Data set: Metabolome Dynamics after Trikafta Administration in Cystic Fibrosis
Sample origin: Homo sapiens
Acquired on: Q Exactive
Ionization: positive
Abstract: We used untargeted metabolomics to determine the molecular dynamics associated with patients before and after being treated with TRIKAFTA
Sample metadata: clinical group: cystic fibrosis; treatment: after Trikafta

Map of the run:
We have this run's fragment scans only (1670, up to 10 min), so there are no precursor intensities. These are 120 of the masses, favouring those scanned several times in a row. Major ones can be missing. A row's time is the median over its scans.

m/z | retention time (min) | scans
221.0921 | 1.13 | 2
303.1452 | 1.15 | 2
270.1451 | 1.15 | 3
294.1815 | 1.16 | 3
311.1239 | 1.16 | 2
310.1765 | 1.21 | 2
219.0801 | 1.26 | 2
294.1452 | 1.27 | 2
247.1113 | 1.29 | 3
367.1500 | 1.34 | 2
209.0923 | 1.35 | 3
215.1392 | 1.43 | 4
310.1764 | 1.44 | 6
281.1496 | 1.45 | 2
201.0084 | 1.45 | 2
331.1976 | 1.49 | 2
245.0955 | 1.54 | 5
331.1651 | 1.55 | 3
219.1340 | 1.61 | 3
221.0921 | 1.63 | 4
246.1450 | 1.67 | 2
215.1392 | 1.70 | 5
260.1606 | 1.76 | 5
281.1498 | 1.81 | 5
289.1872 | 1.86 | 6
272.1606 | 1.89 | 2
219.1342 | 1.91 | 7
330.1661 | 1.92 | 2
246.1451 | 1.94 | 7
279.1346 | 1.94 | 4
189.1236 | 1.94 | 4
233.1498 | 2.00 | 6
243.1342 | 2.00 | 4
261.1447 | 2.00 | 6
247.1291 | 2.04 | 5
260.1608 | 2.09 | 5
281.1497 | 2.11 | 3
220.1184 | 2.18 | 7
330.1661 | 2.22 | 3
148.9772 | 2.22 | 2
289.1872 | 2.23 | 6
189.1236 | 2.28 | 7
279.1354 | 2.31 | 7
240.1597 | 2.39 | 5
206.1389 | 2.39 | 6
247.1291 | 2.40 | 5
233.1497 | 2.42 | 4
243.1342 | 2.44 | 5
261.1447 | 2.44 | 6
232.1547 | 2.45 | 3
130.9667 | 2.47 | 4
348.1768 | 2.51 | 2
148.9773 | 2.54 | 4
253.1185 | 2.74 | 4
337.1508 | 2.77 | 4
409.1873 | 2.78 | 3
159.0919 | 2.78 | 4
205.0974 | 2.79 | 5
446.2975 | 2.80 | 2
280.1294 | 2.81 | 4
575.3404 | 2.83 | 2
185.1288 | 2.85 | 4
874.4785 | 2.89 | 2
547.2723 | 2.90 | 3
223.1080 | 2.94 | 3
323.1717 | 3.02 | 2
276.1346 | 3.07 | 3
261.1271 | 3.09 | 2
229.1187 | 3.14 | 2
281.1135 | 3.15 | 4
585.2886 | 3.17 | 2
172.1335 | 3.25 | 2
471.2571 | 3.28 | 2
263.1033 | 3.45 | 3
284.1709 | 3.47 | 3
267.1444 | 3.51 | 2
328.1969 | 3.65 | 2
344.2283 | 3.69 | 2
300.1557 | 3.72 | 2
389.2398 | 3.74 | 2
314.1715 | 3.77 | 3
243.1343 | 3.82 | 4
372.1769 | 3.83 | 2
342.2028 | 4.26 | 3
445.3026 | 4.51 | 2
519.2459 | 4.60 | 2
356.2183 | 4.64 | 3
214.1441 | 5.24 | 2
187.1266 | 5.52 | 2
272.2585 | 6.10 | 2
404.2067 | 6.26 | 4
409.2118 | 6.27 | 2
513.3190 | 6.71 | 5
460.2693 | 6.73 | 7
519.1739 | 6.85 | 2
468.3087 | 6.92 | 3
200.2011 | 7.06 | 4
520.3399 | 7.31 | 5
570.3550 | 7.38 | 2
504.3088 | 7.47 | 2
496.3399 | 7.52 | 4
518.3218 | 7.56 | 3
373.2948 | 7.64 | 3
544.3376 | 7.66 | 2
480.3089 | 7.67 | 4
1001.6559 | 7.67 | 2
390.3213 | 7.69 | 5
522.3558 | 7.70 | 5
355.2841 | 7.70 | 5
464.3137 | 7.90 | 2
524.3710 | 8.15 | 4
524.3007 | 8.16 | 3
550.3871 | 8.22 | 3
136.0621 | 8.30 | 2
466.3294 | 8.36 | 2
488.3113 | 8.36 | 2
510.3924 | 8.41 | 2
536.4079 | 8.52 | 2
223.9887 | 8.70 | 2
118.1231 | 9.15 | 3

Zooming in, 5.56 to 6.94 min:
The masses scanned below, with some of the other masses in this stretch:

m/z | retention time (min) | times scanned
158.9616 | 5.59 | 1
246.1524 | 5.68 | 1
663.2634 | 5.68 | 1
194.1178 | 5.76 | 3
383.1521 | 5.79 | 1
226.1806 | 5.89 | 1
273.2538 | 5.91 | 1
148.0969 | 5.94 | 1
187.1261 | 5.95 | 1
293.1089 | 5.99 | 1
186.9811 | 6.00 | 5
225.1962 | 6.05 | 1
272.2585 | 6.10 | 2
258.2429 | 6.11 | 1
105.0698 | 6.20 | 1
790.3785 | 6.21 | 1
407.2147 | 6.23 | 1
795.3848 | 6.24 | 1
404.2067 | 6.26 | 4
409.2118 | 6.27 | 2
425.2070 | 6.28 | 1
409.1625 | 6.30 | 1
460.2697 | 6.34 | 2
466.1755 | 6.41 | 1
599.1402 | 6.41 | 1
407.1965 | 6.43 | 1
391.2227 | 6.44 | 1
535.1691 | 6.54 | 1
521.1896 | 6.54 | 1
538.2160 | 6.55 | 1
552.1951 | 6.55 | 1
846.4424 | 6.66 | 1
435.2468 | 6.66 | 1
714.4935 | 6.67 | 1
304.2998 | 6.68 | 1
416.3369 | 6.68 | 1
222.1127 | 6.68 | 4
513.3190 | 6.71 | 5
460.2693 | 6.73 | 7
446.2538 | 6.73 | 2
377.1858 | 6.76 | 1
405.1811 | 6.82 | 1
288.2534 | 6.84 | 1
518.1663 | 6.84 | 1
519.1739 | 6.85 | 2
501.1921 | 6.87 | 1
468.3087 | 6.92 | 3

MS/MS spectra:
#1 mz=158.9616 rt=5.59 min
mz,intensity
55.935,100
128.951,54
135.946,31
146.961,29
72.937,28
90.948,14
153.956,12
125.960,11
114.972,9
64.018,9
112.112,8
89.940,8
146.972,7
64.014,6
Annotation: Reads as salt cluster ion.

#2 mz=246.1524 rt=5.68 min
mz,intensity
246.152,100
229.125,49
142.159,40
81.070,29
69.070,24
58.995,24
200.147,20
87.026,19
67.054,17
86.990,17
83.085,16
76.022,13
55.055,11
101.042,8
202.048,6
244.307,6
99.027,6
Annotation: Precursor loses NH3 to 229.125, CH2O2 to 200.147. Tentatively 2-octyl-1,3-thiazolidine-4-carboxylic acid, CCCCCCCCC1NC(C(=O)O)CS1 (C12H23NO2S, [M+H]+). Class: Carboxylic acids and derivatives.
Candidates for C12H23NO2S [M+H]+, with the chance of each: 69% 2-octyl-1,3-thiazolidine-4-carboxylic acid, CCCCCCCCC1NC(C(=O)O)CS1 | 31% none of these

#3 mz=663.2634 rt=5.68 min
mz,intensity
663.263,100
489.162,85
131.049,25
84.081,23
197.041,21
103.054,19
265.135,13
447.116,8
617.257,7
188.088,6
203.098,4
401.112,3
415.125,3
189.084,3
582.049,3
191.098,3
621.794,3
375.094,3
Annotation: Low-mass fragments fit 103.054 C8H7+, 84.081 C5H10N+. No formula scored well. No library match.

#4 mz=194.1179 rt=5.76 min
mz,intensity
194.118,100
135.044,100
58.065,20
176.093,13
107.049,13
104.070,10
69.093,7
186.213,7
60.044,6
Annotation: Precursor loses C3H9N to 135.044. Tentatively (4-carboxyphenyl)methyl-trimethylazanium, C[N+](C)(C)Cc1ccc(C(=O)O)cc1 (C11H16NO2, [M]+).
Candidates for C11H16NO2 [M]+, with the chance of each: 56% (4-carboxyphenyl)methyl-trimethylazanium, C[N+](C)(C)Cc1ccc(C(=O)O)cc1 | 6% (3-carboxyphenyl)methyl-trimethylazanium, C[N+](C)(C)Cc1cccc(C(=O)O)c1 | 38% none of these

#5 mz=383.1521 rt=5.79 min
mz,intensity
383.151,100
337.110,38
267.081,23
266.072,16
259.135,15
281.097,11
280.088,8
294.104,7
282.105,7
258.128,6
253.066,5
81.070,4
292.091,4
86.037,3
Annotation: C22H24ClN2O2+; most likely C22H23ClN2O2 as [M+H]+. No structure assigned. Class: Benzazepines.

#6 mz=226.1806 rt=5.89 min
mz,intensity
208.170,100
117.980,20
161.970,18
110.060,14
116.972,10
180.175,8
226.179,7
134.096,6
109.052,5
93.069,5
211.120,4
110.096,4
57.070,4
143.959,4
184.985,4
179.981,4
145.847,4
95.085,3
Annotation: Precursor loses H2O to 208.170. C13H24NO2+; most likely C13H23NO2 as [M+H]+. No structure assigned.

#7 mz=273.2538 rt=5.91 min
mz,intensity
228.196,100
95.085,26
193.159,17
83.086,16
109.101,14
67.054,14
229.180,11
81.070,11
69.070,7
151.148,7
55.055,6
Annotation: Precursor loses C2H7N to 228.196. Ion formula probably C15H33N2O2+. A better scan would help confirm this.

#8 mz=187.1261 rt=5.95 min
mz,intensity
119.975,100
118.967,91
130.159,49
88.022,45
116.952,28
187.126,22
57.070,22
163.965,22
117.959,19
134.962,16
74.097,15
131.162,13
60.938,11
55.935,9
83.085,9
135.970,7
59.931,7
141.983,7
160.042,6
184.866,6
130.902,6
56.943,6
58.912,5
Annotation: Ion formula probably C9H19N2S+. This spectrum alone may not be enough to confirm it.

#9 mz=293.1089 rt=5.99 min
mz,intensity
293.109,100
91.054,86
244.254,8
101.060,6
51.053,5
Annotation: Ion formula probably C19H18OP+. A better scan would help confirm this.

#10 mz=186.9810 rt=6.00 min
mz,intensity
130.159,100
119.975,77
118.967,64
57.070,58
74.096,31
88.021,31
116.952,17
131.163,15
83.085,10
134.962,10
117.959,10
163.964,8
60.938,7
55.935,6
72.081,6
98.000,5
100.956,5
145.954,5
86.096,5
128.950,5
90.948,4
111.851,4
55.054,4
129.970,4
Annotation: Reads as inorganic or metal-containing ion. A better scan would help confirm this.

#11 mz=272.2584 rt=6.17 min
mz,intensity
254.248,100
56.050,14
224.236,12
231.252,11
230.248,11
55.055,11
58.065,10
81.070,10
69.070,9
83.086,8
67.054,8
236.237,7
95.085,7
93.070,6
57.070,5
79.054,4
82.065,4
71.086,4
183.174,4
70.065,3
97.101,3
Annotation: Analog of 1-(hydroxyamino)pentadecan-2-ol (CCCCCCCCCCCCCC(O)CNO); mass difference +12.0000, +C. So [M+H]+ of C16H33NO2. The formula is firmer than the structure.

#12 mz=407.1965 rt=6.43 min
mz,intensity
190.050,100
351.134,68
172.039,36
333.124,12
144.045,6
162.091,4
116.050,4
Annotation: Ion formula probably C24H27N2O4+.

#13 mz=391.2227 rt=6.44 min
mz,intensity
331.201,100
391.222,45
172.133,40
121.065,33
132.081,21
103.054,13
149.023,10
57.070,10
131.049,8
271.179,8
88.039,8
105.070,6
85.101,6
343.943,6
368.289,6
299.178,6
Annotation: Precursor loses C2H4O2 to 331.201. Low-mass fragments fit 172.133 C9H18NO2+, 132.081 C9H10N+, 121.065 C8H9O+, 103.054 C8H7+, 57.070 C4H9+. Formula candidates: C21H31N2O5+, score 0.77. Top candidate: [M+H]+ of C21H30N2O5. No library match.

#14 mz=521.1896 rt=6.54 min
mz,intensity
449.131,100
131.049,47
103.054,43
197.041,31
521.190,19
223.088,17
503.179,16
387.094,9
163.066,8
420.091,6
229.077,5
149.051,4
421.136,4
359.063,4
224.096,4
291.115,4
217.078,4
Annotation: Putatively Tezacaftor (C26H27F3N2O6, [M+H]+): CC(C)(CO)c1cc2cc(NC(=O)C3(c4ccc5c(c4)OC(F)(F)O5)CC3)c(F)cc2n1CC(O)CO No standard was run, so an isomer is possible. (Organoheterocyclic compounds / Indoles and derivatives)

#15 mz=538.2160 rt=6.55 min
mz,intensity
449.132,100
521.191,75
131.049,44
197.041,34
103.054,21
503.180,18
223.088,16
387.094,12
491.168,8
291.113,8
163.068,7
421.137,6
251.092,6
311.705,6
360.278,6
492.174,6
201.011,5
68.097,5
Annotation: Elutes with scan 14, and the two masses fit one molecule, C26H27F3N2O6, as [M+H]+ there and [M+NH4]+ here. [M+NH4]+ of C26H27F3N2O6. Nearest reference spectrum Tezacaftor, n1(CC(O)CO)c(C(C)(C)CO)cc2cc(NC(=O)C3(c4ccc5c(c4)OC(F)(F)O5)CC3)c(F)cc21; the fit is partial, so an isomer is as likely. Belongs to Indoles and derivatives.

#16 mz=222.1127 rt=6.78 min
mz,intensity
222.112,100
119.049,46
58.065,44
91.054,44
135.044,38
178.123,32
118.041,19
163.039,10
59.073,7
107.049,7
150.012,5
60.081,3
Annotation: Ion formula C12H16NO3+; adduct and structure open.

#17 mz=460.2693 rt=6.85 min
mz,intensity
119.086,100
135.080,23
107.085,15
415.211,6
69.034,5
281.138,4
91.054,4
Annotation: Formula only (level 4): ion C26H38NO6+; adduct uncertain.

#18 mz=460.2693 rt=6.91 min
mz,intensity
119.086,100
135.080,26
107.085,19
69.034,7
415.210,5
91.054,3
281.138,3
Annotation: Precursor ion composition C26H38NO6+; no structure assigned.

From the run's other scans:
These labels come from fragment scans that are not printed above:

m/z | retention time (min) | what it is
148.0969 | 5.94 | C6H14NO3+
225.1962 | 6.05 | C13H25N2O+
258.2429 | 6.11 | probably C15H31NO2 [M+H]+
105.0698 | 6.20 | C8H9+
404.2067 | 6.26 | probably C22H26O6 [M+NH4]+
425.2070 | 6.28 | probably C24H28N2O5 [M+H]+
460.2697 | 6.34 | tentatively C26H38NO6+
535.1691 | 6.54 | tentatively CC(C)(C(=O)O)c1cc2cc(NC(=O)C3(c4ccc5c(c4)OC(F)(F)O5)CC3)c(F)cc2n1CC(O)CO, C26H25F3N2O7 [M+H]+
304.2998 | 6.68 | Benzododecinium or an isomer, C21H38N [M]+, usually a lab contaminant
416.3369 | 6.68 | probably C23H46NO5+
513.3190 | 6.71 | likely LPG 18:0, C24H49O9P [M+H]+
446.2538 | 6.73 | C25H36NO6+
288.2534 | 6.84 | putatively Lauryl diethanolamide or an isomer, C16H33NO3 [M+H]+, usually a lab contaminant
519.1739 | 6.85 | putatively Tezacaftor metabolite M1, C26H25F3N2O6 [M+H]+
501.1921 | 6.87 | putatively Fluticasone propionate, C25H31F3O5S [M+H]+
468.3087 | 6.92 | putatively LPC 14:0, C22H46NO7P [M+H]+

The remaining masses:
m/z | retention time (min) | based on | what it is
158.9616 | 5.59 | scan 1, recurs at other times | probably a salt cluster ion (perhaps background, or a peak's tail)
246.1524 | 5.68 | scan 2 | tentatively 2-octyl-1,3-thiazolidine-4-carboxylic acid, C12H23NO2S [M+H]+
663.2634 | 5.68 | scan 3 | unlabelled
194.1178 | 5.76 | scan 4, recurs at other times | tentatively (4-carboxyphenyl)methyl-trimethylazanium, C11H16NO2 [M]+, usually a lab contaminant (perhaps background, or a peak's tail)
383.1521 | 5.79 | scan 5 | probably C22H23ClN2O2 [M+H]+
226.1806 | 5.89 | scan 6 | probably C13H23NO2 [M+H]+
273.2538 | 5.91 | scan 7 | tentatively C15H33N2O2+
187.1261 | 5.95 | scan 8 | tentatively C9H19N2S+
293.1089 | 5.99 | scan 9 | tentatively C19H18OP+
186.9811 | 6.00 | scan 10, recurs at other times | probably an inorganic or metal-containing ion (perhaps background, or a peak's tail)
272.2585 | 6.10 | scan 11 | probably C16H33NO2 [M+H]+
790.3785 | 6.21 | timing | probably [2M+NH4]+ of the molecule that gives 404.2067 (C22H26O6)
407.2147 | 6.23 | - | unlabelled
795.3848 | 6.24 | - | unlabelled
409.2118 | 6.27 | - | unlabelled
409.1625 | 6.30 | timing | probably [M+Na]+ of the molecule that gives 404.2067 (C22H26O6)
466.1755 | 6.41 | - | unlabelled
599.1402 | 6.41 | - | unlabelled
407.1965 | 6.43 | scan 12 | tentatively C24H27N2O4+
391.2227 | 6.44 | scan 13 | unlabelled
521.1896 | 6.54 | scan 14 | putatively Tezacaftor, C26H27F3N2O6 [M+H]+
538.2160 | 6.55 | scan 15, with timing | probably [M+NH4]+ of the molecule that gives 521.1896 (putatively Tezacaftor)
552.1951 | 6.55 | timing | probably [M+NH4]+ of the molecule that gives 535.1691 (C26H25F3N2O7)
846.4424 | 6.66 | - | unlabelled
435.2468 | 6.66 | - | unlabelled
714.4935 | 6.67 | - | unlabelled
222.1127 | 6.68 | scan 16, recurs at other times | C12H16NO3+ (perhaps background, or a peak's tail)
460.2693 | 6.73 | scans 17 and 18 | C26H38NO6+
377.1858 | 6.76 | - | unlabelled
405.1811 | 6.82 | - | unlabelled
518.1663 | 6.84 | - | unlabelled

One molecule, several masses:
- At 6.26 min, 3 masses probably come from one molecule, C22H26O6: 404.2067 [M+NH4]+, 409.1625 [M+Na]+ and 790.3785 [2M+NH4]+.
- At 6.54 min, 2 masses probably come from one molecule, tentatively CC(C)(C(=O)O)c1cc2cc(NC(=O)C3(c4ccc5c(c4)OC(F)(F)O5)CC3)c(F)cc2n1CC(O)CO (C26H25F3N2O7): 535.1691 [M+H]+ and 552.1951 [M+NH4]+.
- At 6.54 min, 2 masses probably come from one molecule, putatively Tezacaftor (C26H27F3N2O6): 521.1896 [M+H]+ and 538.2160 [M+NH4]+.